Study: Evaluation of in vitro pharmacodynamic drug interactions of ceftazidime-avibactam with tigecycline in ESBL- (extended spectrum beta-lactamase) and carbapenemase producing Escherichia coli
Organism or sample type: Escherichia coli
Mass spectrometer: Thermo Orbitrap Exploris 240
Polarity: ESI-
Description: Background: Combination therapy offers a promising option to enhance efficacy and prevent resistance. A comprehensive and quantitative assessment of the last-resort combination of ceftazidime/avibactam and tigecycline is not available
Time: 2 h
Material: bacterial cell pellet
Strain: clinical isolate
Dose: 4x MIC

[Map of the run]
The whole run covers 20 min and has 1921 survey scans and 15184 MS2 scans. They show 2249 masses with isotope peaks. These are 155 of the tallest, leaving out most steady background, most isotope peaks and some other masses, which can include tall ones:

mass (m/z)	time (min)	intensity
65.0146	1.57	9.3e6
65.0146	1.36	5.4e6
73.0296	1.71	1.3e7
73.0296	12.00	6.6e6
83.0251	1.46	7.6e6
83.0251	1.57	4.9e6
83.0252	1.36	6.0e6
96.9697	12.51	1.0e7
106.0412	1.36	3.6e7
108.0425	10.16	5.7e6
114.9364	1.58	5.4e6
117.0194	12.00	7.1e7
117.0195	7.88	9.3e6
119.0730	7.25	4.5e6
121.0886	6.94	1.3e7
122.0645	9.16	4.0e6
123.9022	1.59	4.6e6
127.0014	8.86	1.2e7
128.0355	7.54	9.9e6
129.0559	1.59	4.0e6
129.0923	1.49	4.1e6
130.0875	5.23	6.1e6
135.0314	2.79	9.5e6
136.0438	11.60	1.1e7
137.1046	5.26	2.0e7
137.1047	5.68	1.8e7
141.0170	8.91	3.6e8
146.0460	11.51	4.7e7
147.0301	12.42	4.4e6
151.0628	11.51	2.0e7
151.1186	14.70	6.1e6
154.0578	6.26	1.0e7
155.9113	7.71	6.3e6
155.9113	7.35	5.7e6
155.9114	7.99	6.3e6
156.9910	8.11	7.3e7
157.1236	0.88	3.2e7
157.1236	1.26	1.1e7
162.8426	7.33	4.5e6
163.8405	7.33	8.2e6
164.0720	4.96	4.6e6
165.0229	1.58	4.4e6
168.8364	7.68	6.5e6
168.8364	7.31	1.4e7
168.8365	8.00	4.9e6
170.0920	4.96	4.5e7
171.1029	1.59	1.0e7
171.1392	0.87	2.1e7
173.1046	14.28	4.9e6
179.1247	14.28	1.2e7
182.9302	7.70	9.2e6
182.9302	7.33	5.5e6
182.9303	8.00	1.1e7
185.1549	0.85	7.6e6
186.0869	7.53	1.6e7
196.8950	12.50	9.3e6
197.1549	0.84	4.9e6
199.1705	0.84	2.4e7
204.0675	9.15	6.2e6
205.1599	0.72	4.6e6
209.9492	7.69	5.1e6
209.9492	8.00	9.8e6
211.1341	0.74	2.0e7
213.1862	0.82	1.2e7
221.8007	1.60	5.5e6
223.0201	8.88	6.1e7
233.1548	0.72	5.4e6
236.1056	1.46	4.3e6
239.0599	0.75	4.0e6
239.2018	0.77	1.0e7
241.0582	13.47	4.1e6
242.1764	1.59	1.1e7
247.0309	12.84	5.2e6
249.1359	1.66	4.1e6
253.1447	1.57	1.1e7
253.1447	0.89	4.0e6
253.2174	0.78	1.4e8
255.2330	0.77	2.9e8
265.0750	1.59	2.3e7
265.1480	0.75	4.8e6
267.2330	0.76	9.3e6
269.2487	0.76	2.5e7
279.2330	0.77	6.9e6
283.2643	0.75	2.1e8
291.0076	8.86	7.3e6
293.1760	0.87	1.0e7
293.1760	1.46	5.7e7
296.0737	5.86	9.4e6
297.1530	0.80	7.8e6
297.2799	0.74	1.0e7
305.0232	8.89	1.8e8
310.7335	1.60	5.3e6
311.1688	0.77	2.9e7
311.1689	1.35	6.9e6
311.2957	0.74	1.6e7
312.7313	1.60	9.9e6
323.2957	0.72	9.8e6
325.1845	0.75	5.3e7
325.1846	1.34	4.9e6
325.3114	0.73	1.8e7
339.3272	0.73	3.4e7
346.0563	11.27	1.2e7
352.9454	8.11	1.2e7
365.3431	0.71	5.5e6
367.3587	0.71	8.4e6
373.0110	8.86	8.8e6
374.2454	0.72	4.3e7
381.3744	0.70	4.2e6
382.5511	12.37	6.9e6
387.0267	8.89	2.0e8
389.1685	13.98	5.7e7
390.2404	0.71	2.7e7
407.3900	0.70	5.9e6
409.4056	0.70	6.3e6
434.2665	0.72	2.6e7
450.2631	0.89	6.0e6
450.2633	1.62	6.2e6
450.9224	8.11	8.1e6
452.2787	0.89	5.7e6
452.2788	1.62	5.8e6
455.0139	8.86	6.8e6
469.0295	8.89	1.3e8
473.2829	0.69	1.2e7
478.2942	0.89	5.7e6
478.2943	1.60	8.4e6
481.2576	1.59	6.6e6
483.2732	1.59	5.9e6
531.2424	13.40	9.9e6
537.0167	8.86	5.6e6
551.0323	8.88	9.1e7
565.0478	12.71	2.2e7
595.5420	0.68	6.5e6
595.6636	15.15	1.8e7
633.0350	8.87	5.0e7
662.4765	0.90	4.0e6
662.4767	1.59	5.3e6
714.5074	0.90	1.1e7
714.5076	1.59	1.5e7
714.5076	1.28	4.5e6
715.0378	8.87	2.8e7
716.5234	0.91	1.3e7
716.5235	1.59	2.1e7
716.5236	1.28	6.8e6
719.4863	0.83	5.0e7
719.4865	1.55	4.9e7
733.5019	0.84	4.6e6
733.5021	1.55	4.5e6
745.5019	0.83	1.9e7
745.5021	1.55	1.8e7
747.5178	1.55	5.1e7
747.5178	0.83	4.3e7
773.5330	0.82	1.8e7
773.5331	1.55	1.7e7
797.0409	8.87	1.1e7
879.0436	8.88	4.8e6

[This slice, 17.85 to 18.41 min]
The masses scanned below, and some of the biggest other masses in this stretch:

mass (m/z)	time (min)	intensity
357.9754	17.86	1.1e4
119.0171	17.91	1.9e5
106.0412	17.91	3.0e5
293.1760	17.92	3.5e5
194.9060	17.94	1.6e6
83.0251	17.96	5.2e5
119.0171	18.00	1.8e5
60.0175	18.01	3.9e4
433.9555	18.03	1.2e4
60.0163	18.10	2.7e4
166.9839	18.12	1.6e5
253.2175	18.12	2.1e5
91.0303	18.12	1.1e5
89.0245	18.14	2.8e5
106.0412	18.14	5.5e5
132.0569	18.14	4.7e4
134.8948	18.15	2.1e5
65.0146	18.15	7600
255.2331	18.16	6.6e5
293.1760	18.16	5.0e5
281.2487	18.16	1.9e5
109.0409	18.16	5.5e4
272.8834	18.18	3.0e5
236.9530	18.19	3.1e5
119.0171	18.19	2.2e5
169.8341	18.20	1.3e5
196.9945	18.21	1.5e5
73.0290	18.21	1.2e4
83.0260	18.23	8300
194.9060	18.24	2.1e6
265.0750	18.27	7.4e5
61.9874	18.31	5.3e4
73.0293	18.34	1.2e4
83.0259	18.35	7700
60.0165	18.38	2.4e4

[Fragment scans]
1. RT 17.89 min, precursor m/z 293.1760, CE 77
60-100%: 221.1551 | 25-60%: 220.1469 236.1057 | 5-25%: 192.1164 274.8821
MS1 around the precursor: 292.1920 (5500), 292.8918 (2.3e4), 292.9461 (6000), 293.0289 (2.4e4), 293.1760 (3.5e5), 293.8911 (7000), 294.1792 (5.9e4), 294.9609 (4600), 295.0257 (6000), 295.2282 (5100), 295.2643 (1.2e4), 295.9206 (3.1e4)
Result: Precursor ion composition C17H25O4-; no structure assigned.
Annotated peaks: 220.1469: C14H20O2-•; 221.1551: C14H21O2- loss of C3H4O2; 236.1057: C13H16O4-•

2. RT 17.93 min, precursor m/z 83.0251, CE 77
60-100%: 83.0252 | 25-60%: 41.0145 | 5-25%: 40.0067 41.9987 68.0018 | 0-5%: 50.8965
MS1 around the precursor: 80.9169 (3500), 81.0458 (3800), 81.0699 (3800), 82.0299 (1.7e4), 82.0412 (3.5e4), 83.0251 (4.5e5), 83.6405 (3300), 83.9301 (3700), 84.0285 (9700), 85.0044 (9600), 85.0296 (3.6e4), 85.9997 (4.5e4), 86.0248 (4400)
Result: Likely formula C3H4N2O ([M-H]-, ion C3H3N2O-).
Structure candidates for C3H4N2O [M-H]-, most likely first: N-cyanoacetamide, CC(=O)NC#N (43%); not listed (57%)
Annotated peaks: 41.9987: CNO- loss of C2H3N; 68.0018: C2N2O-•; 83.0252: C3H3N2O- precursor

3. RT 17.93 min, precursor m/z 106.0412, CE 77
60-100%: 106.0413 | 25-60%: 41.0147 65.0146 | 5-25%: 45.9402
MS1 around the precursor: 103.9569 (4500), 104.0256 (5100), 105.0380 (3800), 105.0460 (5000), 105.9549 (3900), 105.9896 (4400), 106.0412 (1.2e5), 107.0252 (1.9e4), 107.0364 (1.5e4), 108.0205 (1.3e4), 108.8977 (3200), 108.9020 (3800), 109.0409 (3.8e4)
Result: Likely formula C5H5N3 ([M-H]-, ion C5H4N3-).
Annotated peaks: 65.0146: C3HN2- loss of C2H3N; 106.0413: C5H4N3- precursor

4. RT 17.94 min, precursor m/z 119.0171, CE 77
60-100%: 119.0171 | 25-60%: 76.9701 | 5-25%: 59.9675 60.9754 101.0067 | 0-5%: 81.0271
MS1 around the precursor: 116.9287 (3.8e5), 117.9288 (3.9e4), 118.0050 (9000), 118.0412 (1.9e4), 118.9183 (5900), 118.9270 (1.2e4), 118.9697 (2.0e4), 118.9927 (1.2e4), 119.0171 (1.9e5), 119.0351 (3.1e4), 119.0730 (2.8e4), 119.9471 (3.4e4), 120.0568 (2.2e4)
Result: Tentative composition C4H7O2S-. Class: Sulfonyls.
Annotated peaks: 60.9754: CHOS- loss of C3H6O; 76.9701: CHO2S- loss of C3H6; 101.0067: C4H5OS- loss of H2O; 119.0171: C4H7O2S- precursor

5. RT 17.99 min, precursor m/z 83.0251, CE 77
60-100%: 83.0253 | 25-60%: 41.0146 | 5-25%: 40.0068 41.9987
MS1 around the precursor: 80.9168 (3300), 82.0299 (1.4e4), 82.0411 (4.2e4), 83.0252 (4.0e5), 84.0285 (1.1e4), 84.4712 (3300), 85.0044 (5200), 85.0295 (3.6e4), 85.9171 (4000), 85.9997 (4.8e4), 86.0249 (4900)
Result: Likely formula C3H4N2O ([M-H]-, ion C3H3N2O-).
Structure candidates for C3H4N2O [M-H]-, most likely first: N-cyanoacetamide, CC(=O)NC#N (32%); not listed (68%)
Annotated peaks: 41.9987: CNO- loss of C2H3N; 83.0253: C3H3N2O- precursor

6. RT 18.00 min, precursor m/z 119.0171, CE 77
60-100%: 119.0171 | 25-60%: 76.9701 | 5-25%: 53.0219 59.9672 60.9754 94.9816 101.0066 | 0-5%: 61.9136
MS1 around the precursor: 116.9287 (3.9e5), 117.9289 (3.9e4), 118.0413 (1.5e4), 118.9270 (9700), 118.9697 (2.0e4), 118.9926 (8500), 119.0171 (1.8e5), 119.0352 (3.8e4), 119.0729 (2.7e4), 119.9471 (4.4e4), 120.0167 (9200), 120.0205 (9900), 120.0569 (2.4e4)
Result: Tentative composition C4H7O2S-. Class: Sulfonyls.
Annotated peaks: 60.9754: CHOS- loss of C3H6O; 76.9701: CHO2S- loss of C3H6; 101.0066: C4H5OS- loss of H2O; 119.0171: C4H7O2S- precursor

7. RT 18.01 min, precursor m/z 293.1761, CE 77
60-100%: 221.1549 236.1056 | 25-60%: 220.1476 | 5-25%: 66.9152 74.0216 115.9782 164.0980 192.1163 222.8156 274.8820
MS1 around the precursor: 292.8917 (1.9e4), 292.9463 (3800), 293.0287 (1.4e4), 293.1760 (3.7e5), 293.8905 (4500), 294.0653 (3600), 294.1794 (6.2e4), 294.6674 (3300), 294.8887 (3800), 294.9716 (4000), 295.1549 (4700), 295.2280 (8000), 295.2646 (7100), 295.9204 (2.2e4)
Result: Level 4: C17H25O4-.
Annotated peaks: 220.1476: C14H20O2-•; 221.1549: C14H21O2- loss of C3H4O2; 236.1056: C13H16O4-•

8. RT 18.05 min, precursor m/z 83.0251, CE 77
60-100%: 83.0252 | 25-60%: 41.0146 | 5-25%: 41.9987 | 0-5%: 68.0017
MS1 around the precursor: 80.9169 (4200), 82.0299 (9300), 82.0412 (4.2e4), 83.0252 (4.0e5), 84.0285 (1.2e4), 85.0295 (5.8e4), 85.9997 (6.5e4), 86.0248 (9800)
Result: Likely formula C3H4N2O ([M-H]-, ion C3H3N2O-).
Structure candidates for C3H4N2O [M-H]-, most likely first: N-cyanoacetamide, CC(=O)NC#N (37%); not listed (63%)
Annotated peaks: 41.9987: CNO- loss of C2H3N; 68.0017: C2N2O-•; 83.0252: C3H3N2O- precursor

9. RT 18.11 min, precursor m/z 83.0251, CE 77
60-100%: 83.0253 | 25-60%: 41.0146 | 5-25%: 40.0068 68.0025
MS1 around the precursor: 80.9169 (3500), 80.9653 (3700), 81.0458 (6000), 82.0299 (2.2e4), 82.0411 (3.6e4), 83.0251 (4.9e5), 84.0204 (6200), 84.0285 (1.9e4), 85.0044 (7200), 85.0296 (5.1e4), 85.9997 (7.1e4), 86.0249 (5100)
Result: Likely formula C3H4N2O ([M-H]-, ion C3H3N2O-).
Structure candidates for C3H4N2O [M-H]-, most likely first: N-cyanoacetamide, CC(=O)NC#N (43%); not listed (57%)
Annotated peaks: 68.0025: C2N2O-•; 83.0253: C3H3N2O- precursor

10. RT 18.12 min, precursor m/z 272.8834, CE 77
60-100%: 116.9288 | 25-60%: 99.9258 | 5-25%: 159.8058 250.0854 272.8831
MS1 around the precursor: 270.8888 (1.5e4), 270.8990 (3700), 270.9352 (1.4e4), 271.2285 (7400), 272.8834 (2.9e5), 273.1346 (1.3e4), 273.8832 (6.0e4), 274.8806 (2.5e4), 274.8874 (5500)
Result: Likely inorganic or metal-containing ion.

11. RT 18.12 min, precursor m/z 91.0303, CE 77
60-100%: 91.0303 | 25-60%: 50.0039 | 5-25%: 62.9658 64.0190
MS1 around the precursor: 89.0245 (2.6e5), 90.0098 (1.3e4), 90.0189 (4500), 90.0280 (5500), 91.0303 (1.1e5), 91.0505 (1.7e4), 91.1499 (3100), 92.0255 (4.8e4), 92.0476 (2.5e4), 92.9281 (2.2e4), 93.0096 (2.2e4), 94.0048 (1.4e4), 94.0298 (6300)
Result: Likely formula C5H4N2 ([M-H]-, ion C5H3N2-).
Structure candidates for C5H4N2 [M-H]-, most likely first: Pyrrole-2-carbonitrile, N#Cc1ccc[nH]1 (11%); pent-2-enedinitrile, N#CC=CCC#N (6%); 1H-pyrrole-3-carbonitrile, N#Cc1cc[nH]c1 (4%); not listed (79%)
Annotated peaks: 50.0039: C3N- loss of C2H3N; 64.0190: C4H2N- loss of HCN; 91.0303: C5H3N2- precursor

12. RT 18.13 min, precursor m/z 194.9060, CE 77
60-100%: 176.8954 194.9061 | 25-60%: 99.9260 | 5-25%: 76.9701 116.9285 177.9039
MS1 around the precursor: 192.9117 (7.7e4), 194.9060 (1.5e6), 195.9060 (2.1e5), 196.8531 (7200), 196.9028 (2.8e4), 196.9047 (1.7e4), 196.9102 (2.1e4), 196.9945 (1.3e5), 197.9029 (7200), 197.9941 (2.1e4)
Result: Likely inorganic or metal-containing ion.

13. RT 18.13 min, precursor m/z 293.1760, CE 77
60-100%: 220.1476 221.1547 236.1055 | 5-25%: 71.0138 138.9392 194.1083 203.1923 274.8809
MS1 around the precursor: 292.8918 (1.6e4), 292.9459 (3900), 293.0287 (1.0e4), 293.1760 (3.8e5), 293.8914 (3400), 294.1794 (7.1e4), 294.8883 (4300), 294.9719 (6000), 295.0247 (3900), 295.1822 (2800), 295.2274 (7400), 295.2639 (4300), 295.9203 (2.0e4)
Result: Level 4: C17H25O4-.
Annotated peaks: 71.0138: C3H3O2-; 220.1476: C14H20O2-•; 221.1547: C14H21O2- loss of C3H4O2; 236.1055: C13H16O4-•

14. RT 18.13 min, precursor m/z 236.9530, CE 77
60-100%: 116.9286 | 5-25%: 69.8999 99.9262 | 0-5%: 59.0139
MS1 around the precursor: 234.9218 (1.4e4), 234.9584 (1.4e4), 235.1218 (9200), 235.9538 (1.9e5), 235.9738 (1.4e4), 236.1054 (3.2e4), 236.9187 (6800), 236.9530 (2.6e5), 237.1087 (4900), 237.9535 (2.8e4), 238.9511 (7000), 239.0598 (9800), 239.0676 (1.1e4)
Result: Likely inorganic or metal-containing ion. This scan alone may not settle the call.

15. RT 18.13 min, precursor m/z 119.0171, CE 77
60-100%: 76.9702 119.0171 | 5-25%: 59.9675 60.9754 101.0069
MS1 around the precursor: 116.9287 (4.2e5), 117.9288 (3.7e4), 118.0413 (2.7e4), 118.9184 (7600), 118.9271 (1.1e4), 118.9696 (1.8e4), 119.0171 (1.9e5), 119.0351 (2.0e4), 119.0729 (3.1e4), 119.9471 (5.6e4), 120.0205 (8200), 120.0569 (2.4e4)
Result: Tentative composition C4H7O2S-. Class: Sulfonyls.
Annotated peaks: 60.9754: CHOS- loss of C3H6O; 76.9702: CHO2S- loss of C3H6; 101.0069: C4H5OS- loss of H2O; 119.0171: C4H7O2S- precursor

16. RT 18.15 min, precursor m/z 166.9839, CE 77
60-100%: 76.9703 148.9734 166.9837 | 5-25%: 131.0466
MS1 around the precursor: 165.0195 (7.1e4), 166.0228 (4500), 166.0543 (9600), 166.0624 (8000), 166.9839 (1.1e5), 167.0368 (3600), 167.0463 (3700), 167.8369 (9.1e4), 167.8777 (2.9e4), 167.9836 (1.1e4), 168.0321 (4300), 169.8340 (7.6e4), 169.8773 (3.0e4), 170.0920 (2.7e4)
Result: Tentative composition C4H7O3S2-. This scan alone may not settle the call.
Structure candidates for C4H8O3S2 [M-H]-, most likely first: 2,3-bis(sulfanyl)oxolane-2,4-diol, OC1COC(O)(S)C1S (5%); CSS(=O)(=O)C=CCO (in silico) (4%); 2-hydroxy-2-(2-sulfanylethylsulfanyl)acetic acid, O=C(O)C(O)SCCS (3%); not listed (88%)
Annotated peaks: 76.9703: CHO2S- loss of C3H6OS; 148.9734: C4H5O2S2- loss of H2O; 166.9837: C4H7O3S2- precursor

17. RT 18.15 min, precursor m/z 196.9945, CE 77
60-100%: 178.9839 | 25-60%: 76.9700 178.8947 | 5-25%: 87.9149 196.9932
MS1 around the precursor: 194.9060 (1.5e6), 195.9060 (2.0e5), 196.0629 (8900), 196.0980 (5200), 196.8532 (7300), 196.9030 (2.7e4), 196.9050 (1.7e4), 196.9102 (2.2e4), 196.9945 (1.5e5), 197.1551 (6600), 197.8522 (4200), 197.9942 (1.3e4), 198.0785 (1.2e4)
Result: Likely inorganic or metal-containing ion. This scan alone may not settle the call.

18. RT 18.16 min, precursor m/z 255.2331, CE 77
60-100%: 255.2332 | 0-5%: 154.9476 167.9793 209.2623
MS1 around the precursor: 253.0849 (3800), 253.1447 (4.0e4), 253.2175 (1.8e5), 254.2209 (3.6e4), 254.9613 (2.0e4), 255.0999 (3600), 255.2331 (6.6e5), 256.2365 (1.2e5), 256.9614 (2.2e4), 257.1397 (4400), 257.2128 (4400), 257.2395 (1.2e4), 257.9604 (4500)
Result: The ion is C16H31O2-.

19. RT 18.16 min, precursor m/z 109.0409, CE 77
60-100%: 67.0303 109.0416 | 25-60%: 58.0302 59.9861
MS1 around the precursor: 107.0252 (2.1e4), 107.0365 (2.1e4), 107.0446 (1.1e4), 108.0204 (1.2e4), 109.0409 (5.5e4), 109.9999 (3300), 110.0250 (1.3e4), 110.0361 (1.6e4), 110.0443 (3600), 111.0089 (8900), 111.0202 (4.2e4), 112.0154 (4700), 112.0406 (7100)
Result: Likely formula C5H6N2O ([M-H]-, ion C5H5N2O-).
Structure candidates for C5H6N2O [M-H]-, most likely first: 1-Acetylimidazole, CC(=O)n1ccnc1 (39%); 1-imidazol-1-ylethenol, C=C(O)n1ccnc1 (5%); 1-(1H-imidazol-2-yl)ethenol, C=C(O)c1ncc[nH]1 (4%); not listed (52%)
Annotated peaks: 67.0303: C3H3N2- loss of C2H2O; 109.0416: C5H5N2O- precursor

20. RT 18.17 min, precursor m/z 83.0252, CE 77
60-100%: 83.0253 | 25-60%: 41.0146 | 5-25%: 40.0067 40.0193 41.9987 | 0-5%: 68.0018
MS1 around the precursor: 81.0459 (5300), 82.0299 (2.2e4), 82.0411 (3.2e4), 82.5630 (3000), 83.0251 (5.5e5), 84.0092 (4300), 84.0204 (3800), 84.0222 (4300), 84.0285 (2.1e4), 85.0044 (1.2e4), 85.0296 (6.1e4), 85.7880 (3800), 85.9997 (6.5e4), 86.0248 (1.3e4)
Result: Likely formula C3H4N2O ([M-H]-, ion C3H3N2O-).
Structure candidates for C3H4N2O [M-H]-, most likely first: N-cyanoacetamide, CC(=O)NC#N (31%); not listed (69%)
Annotated peaks: 40.0193: C2H2N- loss of HNCO; 41.9987: CNO- loss of C2H3N; 68.0018: C2N2O-•; 83.0253: C3H3N2O- precursor

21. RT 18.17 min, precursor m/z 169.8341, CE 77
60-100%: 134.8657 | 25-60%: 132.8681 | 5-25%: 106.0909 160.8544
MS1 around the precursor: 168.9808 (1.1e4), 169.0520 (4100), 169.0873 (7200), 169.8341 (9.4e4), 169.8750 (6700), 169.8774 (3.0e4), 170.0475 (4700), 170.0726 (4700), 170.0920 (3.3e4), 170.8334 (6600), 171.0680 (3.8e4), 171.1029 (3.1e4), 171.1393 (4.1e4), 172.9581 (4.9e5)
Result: Likely inorganic or metal-containing ion.

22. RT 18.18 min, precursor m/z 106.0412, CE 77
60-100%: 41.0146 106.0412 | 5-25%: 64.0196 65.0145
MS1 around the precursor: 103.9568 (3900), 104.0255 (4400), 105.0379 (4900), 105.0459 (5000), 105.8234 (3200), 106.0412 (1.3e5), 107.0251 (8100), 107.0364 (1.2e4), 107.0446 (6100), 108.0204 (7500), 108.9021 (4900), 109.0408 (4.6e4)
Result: Likely formula C5H5N3 ([M-H]-, ion C5H4N3-).
Structure candidates for C5H5N3 [M-H]-, most likely first: 5-ethynyl-1H-imidazol-2-amine, C#Cc1cnc(N)[nH]1 (10%); CC(CC#N)=NC#N (in silico) (4%); not listed (86%)
Annotated peaks: 64.0196: C4H2N- loss of CH2N2; 65.0145: C3HN2- loss of C2H3N; 106.0412: C5H4N3- precursor

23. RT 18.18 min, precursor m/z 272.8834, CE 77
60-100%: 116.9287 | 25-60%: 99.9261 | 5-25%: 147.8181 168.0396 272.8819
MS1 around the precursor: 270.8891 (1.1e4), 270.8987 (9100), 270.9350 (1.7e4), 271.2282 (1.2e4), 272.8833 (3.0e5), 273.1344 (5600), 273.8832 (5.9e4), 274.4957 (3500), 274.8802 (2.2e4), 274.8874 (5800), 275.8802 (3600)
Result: Likely inorganic or metal-containing ion.

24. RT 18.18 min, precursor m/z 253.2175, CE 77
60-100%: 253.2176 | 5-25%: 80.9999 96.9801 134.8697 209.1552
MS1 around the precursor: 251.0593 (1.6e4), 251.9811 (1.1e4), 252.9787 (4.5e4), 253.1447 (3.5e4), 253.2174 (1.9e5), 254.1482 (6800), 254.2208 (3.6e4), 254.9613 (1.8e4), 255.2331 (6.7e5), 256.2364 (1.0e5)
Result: Likely formula C16H30O2 ([M-H]-, ion C16H29O2-).

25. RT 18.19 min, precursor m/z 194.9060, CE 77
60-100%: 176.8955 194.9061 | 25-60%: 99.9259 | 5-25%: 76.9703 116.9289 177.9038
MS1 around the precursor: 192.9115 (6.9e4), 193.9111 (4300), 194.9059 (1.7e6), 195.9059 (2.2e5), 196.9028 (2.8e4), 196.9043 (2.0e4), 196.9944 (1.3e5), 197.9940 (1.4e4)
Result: Likely inorganic or metal-containing ion.

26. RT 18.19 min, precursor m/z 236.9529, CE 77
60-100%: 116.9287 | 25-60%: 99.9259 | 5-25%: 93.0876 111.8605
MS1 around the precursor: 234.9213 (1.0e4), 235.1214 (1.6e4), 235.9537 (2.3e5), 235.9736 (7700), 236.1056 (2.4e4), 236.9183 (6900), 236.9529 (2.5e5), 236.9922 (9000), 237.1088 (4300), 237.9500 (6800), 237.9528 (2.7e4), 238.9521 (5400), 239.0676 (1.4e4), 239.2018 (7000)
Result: Likely inorganic or metal-containing ion.

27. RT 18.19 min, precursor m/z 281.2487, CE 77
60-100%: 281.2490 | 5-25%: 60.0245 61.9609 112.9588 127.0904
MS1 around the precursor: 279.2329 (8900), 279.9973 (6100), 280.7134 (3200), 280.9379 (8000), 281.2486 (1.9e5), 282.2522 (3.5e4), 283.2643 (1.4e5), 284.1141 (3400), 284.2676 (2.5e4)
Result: The ion is C18H33O2-.

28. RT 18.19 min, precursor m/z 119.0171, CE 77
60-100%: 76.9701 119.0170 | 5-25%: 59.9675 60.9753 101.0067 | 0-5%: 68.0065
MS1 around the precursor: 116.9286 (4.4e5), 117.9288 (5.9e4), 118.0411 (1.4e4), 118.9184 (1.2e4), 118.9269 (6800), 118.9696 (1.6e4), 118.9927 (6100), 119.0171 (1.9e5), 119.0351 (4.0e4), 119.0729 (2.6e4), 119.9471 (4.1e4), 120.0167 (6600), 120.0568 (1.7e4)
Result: Tentative composition C4H7O2S-. Class: Sulfonyls.
Annotated peaks: 60.9753: CHOS- loss of C3H6O; 76.9701: CHO2S- loss of C3H6; 101.0067: C4H5OS- loss of H2O; 119.0170: C4H7O2S- precursor

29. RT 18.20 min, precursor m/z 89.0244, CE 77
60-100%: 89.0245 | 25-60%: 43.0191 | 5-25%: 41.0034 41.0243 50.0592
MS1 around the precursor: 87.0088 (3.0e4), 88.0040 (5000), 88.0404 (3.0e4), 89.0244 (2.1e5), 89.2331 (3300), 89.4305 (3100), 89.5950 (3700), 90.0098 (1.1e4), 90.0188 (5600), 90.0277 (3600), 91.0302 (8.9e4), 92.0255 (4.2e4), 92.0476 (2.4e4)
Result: The ion is C3H5O3-.
Annotated peaks: 41.0034: C2HO- loss of CH4O2; 43.0191: C2H3O- loss of CH2O2; 89.0245: C3H5O3- precursor

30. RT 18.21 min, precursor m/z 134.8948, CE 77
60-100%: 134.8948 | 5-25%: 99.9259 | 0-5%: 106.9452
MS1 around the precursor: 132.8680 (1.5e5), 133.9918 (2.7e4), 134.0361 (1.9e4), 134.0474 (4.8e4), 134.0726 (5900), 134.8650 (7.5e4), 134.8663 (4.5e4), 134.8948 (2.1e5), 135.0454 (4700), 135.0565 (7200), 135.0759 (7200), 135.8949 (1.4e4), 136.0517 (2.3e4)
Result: Likely inorganic or metal-containing ion. This scan alone may not settle the call.

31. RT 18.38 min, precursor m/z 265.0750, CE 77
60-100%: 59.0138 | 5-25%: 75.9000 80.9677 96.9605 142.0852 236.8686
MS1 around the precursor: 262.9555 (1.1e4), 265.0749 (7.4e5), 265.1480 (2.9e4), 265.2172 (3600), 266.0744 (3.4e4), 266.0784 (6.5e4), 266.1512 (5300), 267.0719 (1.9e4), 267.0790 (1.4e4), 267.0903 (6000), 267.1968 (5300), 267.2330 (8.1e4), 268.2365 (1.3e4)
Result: Tentative composition C10H17O6S-.
Annotated peaks: 59.0138: C2H3O2-; 96.9605: HO4S-

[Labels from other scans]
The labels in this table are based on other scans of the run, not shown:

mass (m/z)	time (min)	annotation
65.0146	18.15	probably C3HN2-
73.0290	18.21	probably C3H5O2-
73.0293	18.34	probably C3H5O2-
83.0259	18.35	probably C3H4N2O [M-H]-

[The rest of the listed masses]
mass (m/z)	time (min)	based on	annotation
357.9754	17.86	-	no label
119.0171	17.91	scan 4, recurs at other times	tentatively C4H7O2S- (perhaps background, or a peak's tail)
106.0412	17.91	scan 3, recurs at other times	probably C5H5N3 [M-H]- (perhaps background, or a peak's tail)
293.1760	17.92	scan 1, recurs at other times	C17H25O4- (perhaps background, or a peak's tail)
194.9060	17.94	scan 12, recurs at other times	probably an inorganic or metal-containing ion (perhaps background, or a peak's tail)
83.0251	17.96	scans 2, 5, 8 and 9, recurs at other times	probably C3H4N2O [M-H]- (perhaps background, or a peak's tail)
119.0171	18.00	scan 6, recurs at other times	tentatively C4H7O2S- (perhaps background, or a peak's tail)
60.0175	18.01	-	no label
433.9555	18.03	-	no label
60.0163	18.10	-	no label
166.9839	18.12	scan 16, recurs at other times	tentatively C4H7O3S2- (perhaps background, or a peak's tail)
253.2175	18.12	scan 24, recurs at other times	probably C16H30O2 [M-H]- (perhaps background, or a peak's tail)
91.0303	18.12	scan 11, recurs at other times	probably C5H4N2 [M-H]- (perhaps background, or a peak's tail)
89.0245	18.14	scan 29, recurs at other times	C3H5O3- (perhaps background, or a peak's tail)
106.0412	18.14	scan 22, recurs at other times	probably C5H5N3 [M-H]- (perhaps background, or a peak's tail)
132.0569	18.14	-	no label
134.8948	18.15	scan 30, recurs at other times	probably an inorganic or metal-containing ion (perhaps background, or a peak's tail)
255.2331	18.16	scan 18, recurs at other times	probably C16H31O2- (perhaps background, or a peak's tail)
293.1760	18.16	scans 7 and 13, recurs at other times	C17H25O4- (perhaps background, or a peak's tail)
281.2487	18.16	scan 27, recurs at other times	probably C18H33O2- (perhaps background, or a peak's tail)
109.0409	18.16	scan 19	probably C5H6N2O [M-H]-
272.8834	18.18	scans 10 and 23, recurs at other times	probably an inorganic or metal-containing ion (perhaps background, or a peak's tail)
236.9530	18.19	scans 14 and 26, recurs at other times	probably an inorganic or metal-containing ion (perhaps background, or a peak's tail)
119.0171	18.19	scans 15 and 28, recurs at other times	tentatively C4H7O2S- (perhaps background, or a peak's tail)
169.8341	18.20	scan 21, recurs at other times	probably an inorganic or metal-containing ion (perhaps background, or a peak's tail)
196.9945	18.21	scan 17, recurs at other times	probably an inorganic or metal-containing ion (perhaps background, or a peak's tail)
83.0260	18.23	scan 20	probably C3H4N2O [M-H]-
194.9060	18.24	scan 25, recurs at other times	probably an inorganic or metal-containing ion (perhaps background, or a peak's tail)
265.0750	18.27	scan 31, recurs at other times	tentatively C10H17O6S- (perhaps background, or a peak's tail)
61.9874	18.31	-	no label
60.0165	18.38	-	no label